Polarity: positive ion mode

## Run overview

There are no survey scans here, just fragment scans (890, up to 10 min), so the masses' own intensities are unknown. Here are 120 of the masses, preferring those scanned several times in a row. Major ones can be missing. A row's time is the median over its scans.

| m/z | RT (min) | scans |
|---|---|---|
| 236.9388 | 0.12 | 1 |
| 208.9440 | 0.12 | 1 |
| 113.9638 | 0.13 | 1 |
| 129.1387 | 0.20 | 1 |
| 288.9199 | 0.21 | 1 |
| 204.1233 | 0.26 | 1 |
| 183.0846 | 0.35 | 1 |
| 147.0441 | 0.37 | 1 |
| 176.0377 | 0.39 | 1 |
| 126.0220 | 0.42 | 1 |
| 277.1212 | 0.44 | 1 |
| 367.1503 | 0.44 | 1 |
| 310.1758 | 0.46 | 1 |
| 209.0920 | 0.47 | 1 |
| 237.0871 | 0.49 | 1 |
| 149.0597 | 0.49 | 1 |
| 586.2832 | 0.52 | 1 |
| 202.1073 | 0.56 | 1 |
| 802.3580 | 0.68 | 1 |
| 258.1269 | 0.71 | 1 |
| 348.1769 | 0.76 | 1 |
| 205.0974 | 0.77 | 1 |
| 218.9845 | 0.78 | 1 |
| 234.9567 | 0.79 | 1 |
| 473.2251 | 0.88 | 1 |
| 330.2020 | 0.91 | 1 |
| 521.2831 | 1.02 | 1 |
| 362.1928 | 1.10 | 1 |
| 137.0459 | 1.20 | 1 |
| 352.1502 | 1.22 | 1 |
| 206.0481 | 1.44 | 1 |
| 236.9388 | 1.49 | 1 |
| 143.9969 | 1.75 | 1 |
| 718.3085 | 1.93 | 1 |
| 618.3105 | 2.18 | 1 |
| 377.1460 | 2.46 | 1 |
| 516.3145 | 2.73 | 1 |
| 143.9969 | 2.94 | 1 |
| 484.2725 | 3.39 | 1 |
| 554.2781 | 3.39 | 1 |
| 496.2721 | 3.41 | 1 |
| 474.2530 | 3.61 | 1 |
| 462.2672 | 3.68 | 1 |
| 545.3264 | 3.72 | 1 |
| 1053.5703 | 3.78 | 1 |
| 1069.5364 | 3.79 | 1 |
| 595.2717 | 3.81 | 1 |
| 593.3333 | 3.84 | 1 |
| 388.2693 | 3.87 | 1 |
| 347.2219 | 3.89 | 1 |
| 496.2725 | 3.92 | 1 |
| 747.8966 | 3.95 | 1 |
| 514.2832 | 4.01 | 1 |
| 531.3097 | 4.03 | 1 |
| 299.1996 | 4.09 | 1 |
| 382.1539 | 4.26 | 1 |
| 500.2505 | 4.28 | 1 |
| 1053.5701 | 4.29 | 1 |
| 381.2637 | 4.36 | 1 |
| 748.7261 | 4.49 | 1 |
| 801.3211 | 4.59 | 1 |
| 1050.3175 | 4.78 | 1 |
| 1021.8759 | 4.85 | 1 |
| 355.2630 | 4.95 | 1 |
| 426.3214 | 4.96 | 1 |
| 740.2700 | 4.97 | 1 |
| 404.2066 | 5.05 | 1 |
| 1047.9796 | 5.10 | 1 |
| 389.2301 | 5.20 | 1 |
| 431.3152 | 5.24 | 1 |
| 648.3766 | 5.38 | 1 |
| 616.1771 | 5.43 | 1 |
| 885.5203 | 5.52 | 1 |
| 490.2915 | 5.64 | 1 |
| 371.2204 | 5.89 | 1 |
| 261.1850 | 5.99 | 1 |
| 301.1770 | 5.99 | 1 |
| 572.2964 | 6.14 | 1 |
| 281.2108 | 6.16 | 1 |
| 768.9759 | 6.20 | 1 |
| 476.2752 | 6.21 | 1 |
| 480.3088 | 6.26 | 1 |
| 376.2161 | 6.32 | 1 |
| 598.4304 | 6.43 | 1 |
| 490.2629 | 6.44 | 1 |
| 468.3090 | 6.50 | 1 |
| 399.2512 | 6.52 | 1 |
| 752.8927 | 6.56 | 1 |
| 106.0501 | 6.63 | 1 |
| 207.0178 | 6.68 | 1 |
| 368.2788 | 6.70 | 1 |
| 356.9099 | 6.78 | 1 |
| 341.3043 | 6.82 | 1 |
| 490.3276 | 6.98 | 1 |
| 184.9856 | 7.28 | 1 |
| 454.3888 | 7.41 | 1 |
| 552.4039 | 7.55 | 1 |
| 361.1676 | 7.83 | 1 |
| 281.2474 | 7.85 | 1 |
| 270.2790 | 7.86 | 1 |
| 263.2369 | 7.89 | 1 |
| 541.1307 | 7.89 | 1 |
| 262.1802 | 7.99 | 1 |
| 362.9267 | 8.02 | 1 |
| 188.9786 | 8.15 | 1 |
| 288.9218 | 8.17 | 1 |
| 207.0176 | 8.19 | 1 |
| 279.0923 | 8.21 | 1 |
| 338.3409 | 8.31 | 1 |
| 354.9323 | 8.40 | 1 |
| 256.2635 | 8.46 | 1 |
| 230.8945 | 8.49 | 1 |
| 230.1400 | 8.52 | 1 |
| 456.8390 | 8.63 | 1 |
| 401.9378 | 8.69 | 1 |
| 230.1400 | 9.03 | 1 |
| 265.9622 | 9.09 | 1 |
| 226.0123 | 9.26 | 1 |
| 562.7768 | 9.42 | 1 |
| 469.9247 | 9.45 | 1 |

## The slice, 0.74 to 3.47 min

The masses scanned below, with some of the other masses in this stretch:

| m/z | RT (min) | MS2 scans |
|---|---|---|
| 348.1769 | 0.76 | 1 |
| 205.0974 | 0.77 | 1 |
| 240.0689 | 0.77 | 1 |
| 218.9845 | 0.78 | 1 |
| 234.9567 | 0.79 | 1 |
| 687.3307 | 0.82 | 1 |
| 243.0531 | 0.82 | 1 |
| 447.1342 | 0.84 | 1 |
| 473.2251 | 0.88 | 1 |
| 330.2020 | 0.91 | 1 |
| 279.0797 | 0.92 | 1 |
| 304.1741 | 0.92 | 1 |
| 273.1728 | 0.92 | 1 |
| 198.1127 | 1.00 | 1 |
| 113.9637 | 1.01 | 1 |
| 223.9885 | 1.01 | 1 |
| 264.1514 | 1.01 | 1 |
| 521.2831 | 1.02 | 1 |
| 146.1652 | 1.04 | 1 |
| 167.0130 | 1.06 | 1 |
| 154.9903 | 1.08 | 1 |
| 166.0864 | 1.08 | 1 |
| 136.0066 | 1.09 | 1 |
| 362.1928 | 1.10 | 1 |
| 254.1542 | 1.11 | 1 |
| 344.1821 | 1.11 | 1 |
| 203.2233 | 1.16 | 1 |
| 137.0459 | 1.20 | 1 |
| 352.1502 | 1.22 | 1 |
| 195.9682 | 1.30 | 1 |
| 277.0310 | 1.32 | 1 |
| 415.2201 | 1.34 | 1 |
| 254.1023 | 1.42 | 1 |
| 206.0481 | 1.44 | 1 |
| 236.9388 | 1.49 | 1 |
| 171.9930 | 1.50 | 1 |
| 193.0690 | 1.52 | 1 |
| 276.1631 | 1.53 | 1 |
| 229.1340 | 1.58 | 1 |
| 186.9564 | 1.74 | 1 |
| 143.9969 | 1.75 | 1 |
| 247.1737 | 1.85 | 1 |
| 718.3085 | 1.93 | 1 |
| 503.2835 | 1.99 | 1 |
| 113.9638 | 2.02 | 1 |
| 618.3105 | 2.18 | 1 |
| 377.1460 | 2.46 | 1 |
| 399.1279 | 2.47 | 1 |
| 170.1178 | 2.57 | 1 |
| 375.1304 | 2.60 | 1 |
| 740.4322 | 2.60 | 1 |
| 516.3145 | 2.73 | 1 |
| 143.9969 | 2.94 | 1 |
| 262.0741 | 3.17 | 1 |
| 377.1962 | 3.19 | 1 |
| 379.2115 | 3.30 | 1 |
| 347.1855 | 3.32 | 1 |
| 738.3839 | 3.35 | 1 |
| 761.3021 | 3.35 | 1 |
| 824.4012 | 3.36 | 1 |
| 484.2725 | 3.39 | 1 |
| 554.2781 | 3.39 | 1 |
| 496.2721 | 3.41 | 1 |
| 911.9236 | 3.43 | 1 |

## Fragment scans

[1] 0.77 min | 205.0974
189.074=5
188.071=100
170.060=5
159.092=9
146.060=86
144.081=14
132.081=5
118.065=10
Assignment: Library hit: Tryptophan; C11H12N2O2; [M+H]+; NC(Cc1c[nH]c2ccccc12)C(=O)O. The spectrum does not separate it from O=C(O)CNCc1c[nH]c2ccccc12.

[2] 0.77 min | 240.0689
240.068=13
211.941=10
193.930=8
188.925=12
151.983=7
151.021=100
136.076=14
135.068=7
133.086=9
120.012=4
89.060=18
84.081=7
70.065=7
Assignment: Fragments: 151.021 C8H7OS+, 136.076 C8H10NO+, 120.012 C3H6NO2S+, 84.081 C5H10N+, 70.065 C4H8N+. Likely formula C11H13NO3S ([M+H]+, ion C11H14NO3S+). Class: Carboxylic acids and derivatives.
Ranked candidates for C11H13NO3S [M+H]+:
- O=C(O)C1CSC(Cc2ccc(O)cc2)N1 (in silico) 0.17
- other 0.83

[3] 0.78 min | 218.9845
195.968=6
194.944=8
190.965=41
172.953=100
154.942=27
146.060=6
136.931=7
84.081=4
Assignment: Likely inorganic or metal-containing ion.

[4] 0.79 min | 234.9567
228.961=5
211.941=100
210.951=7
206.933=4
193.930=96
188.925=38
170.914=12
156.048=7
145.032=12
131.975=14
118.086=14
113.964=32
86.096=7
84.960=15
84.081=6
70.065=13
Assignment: Likely inorganic or metal-containing ion.

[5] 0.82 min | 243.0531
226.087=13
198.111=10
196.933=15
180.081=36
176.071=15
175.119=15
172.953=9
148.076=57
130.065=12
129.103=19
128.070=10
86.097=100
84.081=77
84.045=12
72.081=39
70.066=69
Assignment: Elutes with scan 1, and the two masses fit one molecule, C11H12N2O2, as [M+H]+ there and [M+K]+ here. That would make the ion C11H12KN2O2+.

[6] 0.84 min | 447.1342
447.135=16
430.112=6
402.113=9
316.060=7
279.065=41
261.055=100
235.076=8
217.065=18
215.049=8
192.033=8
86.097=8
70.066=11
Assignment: Small ions: 86.097 C5H12N+, 70.066 C4H8N+. Tentative formulas, best first: C25H20FN2O5+, score 0.17.

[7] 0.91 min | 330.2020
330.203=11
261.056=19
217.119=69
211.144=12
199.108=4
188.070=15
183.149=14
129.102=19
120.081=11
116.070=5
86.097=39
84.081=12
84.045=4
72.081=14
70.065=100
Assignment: Assigned product ions: 217.119 C9H17N2O4+, 86.097 C5H12N+, 70.065 C4H8N+. [M+H]+ of C15H27N3O5; a weak lead is Ile-Pro-Thr, CCC(C)C(N)C(=O)N1CCCC1C(=O)NC(C(=O)O)C(C)O or something close to it.

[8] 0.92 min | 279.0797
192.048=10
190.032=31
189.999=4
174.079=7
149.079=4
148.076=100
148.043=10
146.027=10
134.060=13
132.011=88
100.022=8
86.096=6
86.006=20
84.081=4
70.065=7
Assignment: Tentatively O=C(O)C1CSC(Cc2c[nH]c3ccc(O)cc23)N1 (C13H14N2O3S, [M+H]+).
Ranked candidates for C13H14N2O3S [M+H]+:
- O=C(O)C1CSC(Cc2c[nH]c3ccc(O)cc23)N1 0.66
- other 0.34

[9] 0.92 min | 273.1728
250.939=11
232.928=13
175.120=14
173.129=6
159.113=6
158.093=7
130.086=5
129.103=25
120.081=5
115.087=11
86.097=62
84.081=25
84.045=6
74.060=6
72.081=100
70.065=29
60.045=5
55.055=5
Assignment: Small ions: 129.103 C6H13N2O+, 86.097 C5H12N+, 84.081 C5H10N+, 72.081 C4H10N+, 70.065 C4H8N+. Possible markers: 86.097 (leucine or isoleucine immonium), 84.081 (lysine or pipecolate immonium), 70.065 (proline immonium).

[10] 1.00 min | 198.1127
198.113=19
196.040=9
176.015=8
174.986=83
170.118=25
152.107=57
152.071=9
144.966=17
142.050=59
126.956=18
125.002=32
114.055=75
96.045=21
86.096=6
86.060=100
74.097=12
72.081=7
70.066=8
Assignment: Losses from the precursor: CO to 170.118, CH2O2 to 152.107, C4H8 to 142.050. Assigned ions: 152.107 C9H14NO+, 142.050 C6H8NO3+, 114.055 C5H8NO2+, 86.060 C4H8NO+. Best ion formula, uncertain: C10H16NO3+.

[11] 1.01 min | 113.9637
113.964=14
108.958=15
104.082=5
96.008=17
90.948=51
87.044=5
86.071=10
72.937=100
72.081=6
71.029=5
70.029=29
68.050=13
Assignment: Reads as iron adduct ion (FeC2H4NO+).

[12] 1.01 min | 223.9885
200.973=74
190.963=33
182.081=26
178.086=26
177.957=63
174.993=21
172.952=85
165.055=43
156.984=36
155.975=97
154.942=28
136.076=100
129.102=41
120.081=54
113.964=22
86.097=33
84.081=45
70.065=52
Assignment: Likely inorganic or metal-containing ion.

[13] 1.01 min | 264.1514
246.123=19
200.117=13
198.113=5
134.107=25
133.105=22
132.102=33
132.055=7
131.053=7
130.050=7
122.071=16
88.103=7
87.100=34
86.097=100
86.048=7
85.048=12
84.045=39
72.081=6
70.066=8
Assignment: Small ions: 132.055 C7H6N3+, 122.071 C6H8N3+, 86.097 C5H12N+, 72.081 C4H10N+, 70.066 C4H8N+. Possible markers: 86.097 (leucine or isoleucine immonium).

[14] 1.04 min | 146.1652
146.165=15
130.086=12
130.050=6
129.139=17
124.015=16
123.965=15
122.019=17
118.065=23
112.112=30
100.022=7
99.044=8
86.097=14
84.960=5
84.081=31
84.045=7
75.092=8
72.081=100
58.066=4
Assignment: Losses from the precursor: NH3 to 129.139. Fragments: 129.139 C7H17N2+, 86.097 C5H12N+, 72.081 C4H10N+. Tentatively spermidine, NCCCCNCCCN (C7H19N3, [M+H]+).

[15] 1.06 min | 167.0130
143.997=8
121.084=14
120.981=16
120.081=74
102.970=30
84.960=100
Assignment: Reads as calcium adduct ion (CaC5H7N2O2+).

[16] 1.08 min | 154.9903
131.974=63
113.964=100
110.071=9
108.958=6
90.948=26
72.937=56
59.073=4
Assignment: Likely inorganic or metal-containing ion.

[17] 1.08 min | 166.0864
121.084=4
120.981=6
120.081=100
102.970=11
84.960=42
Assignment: Losses from the precursor: CH2O2 to 120.081. Tentatively Phenylalanine, NC(Cc1ccccc1)C(=O)O (C9H11NO2, [M+H]+).
Ranked candidates for C9H11NO2 [M+H]+:
- Phenylalanine, NC(Cc1ccccc1)C(=O)O 0.61
- other 0.39

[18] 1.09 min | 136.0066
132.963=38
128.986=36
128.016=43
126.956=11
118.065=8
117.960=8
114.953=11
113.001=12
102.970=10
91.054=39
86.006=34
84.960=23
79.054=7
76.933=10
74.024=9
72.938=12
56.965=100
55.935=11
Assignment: Likely inorganic or metal-containing ion.

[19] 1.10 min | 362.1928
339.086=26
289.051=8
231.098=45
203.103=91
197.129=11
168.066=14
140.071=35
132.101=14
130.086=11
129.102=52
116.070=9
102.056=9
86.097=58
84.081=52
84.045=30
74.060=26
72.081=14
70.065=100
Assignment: Best ion formula, uncertain: C15H28N3O7+.

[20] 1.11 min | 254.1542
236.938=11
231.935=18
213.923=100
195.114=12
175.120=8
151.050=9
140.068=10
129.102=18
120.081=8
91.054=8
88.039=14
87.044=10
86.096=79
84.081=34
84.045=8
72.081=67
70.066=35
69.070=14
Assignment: Small ions: 86.096 C5H12N+, 84.081 C5H10N+, 72.081 C4H10N+, 70.066 C4H8N+, 69.070 C5H9+. Possible markers: 86.096 (leucine or isoleucine immonium), 84.081 (lysine or pipecolate immonium), 70.066 (proline immonium).

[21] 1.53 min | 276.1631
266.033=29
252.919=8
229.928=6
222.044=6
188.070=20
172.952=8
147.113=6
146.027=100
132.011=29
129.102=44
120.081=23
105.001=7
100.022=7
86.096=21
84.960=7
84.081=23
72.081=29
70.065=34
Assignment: Small ions: 147.113 C6H15N2O2+, 86.096 C5H12N+, 84.081 C5H10N+, 72.081 C4H10N+, 70.065 C4H8N+. Possible markers: 86.096 (leucine or isoleucine immonium), 84.081 (lysine or pipecolate immonium), 70.065 (proline immonium).

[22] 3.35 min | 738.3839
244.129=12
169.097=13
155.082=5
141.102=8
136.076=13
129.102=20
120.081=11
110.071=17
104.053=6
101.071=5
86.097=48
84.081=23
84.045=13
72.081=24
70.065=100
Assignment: Small ions: 110.071 C5H8N3+, 86.097 C5H12N+, 84.081 C5H10N+, 72.081 C4H10N+, 70.065 C4H8N+. Possible markers: 110.071 (histidine immonium), 86.097 (leucine or isoleucine immonium), 84.081 (lysine or pipecolate immonium).

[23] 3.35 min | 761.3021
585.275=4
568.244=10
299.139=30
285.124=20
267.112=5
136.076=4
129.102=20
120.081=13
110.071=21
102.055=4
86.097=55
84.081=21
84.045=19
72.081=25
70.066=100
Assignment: Assigned product ions: 86.097 C5H12N+, 70.066 C4H8N+. [M+H]+ of C39H44N4O12; a weak lead is C=CC1=C(C)C(=CC2=NC(Cc3[nH]c(C=C4NC(=O)C(C)=C4C=C)c(C)c3CCC(=O)OC3OC(C(=O)O)C(O)C(O)C3O)C(CCC(=O)O)=C2C)NC1=O or something close to it.
Ranked candidates for C39H44N4O12 [M+H]+:
- C=CC1=C(C)C(=CC2=NC(Cc3[nH]c(C=C4NC(=O)C(C)=C4C=C)c(C)c3CCC(=O)OC3OC(C(=O)O)C(O)C(O)C3O)C(CCC(=O)O)=C2C)NC1=O 0.24
- Bilirubin glucuronide, C=CC1=C(C)C(=Cc2[nH]c(Cc3[nH]c(C=C4NC(=O)C(C)=C4C=C)c(C)c3CCC(=O)O)c(CCC(=O)OC3OC(C(=O)O)C(O)C(O)C3O)c2C)NC1=O 0.21
- C=CC1=C(C)C(=Cc2[nH]c(Cc3[nH]c(C=C4NC(=O)C(C)=C4C=C)c(C)c3CCC(=O)OC3C(O)C(O)OC(C(=O)O)C3O)c(CCC(=O)O)c2C)NC1=O 0.04
- C=CC1=C(C)C(=Cc2[nH]c(Cc3[nH]c(C=C4NC(=O)C(C)=C4C=C)c(C)c3CCC(=O)O)c(CCC(=O)OC3C(O)C(O)OC(C(=O)O)C3O)c2C)NC1=O 0.04
- other 0.47

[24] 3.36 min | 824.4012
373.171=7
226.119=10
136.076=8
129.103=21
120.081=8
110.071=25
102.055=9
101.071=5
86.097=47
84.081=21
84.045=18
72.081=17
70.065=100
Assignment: Small ions: 129.103 C6H13N2O+, 110.071 C5H8N3+, 86.097 C5H12N+, 84.081 C5H10N+, 70.065 C4H8N+. Possible markers: 110.071 (histidine immonium), 86.097 (leucine or isoleucine immonium), 84.081 (lysine or pipecolate immonium).

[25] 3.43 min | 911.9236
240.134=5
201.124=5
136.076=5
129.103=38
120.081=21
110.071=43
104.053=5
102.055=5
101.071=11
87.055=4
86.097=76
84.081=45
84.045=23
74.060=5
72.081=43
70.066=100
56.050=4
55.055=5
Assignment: Small ions: 110.071 C5H8N3+, 86.097 C5H12N+, 84.081 C5H10N+, 72.081 C4H10N+, 70.066 C4H8N+. Possible markers: 110.071 (histidine immonium), 86.097 (leucine or isoleucine immonium), 84.081 (lysine or pipecolate immonium).

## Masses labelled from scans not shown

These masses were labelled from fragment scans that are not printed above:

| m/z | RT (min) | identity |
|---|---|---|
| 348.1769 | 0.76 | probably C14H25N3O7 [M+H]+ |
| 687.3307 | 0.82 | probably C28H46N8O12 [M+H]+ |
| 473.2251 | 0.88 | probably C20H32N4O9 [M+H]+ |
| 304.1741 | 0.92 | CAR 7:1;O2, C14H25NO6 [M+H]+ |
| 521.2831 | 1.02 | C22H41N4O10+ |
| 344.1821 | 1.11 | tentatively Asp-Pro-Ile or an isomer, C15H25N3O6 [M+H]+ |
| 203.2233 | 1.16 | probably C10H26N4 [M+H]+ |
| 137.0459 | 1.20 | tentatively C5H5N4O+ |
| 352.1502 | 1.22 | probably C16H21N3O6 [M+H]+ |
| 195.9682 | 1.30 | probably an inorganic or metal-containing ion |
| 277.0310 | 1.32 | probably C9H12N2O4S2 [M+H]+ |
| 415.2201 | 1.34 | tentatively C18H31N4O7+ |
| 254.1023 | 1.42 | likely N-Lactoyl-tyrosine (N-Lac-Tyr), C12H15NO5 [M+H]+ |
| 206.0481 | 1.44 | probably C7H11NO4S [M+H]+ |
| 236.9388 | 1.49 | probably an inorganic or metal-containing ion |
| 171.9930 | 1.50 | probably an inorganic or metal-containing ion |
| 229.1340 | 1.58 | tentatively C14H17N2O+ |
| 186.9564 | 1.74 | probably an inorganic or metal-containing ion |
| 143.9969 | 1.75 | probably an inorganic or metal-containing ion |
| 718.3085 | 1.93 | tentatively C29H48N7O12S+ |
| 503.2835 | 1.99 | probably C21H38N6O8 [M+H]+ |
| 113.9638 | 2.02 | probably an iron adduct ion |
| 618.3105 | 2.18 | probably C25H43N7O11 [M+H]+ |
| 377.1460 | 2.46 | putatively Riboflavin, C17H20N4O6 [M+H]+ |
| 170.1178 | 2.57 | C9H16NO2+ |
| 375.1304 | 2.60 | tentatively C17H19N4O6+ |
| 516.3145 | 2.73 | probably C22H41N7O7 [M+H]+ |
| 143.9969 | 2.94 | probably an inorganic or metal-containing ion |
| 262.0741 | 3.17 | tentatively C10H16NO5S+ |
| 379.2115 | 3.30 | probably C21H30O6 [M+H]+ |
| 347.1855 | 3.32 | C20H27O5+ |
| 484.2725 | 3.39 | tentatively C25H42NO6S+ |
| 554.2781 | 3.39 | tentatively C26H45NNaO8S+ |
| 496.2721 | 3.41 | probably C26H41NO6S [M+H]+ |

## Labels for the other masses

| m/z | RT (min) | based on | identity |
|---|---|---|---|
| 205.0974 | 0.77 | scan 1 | putatively Tryptophan or an isomer, C11H12N2O2 [M+H]+ |
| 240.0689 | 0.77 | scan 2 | probably C11H13NO3S [M+H]+ |
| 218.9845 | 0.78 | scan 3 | probably an inorganic or metal-containing ion |
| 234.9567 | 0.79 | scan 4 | probably an inorganic or metal-containing ion |
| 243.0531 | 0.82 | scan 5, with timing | probably [M+K]+ of the molecule that gives 205.0974 (putatively Tryptophan or an isomer) |
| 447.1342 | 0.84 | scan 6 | no label |
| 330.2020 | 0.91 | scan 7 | tentatively Ile-Pro-Thr or an isomer, C15H27N3O5 [M+H]+ |
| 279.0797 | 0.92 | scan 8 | tentatively O=C(O)C1CSC(Cc2c[nH]c3ccc(O)cc23)N1, C13H14N2O3S [M+H]+ |
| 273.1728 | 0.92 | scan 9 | no label |
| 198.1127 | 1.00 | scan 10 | tentatively C10H16NO3+ |
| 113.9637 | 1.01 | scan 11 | probably an iron adduct ion |
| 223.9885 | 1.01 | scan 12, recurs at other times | probably an inorganic or metal-containing ion (perhaps background, or a peak's tail) |
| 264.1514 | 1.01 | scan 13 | no label |
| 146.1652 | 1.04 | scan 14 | tentatively spermidine, C7H19N3 [M+H]+ |
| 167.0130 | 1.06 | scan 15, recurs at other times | probably a calcium adduct ion (perhaps background, or a peak's tail) |
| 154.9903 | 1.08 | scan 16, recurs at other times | probably an inorganic or metal-containing ion (perhaps background, or a peak's tail) |
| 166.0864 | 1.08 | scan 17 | tentatively Phenylalanine, C9H11NO2 [M+H]+ |
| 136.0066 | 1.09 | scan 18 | probably an inorganic or metal-containing ion |
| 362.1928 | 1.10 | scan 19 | tentatively C15H28N3O7+ |
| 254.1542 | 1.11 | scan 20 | no label |
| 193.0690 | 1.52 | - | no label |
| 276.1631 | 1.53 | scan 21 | no label |
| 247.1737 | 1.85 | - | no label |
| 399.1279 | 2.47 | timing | probably [M+Na]+ of the molecule that gives 377.1460 (putatively Riboflavin) |
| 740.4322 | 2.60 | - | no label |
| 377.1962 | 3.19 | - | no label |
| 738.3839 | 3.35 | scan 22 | no label |
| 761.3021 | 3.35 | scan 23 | tentatively C=CC1=C(C)C(=CC2=NC(Cc3[nH]c(C=C4NC(=O)C(C)=C4C=C)c(C)c3CCC(=O)OC3OC(C(=O)O)C(O)C(O)C3O)C(CCC(=O)O)=C2C)NC1=O or an isomer, C39H44N4O12 [M+H]+ |
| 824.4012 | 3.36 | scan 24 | no label |
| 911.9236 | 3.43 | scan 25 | no label |

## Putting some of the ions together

- At 0.77 min, 2 masses probably come from one molecule, putatively Tryptophan or an isomer (C11H12N2O2): 205.0974 [M+H]+ and 243.0531 [M+K]+.
- At 2.46 min, 2 masses probably come from one molecule, putatively Riboflavin (C17H20N4O6): 377.1460 [M+H]+ and 399.1279 [M+Na]+.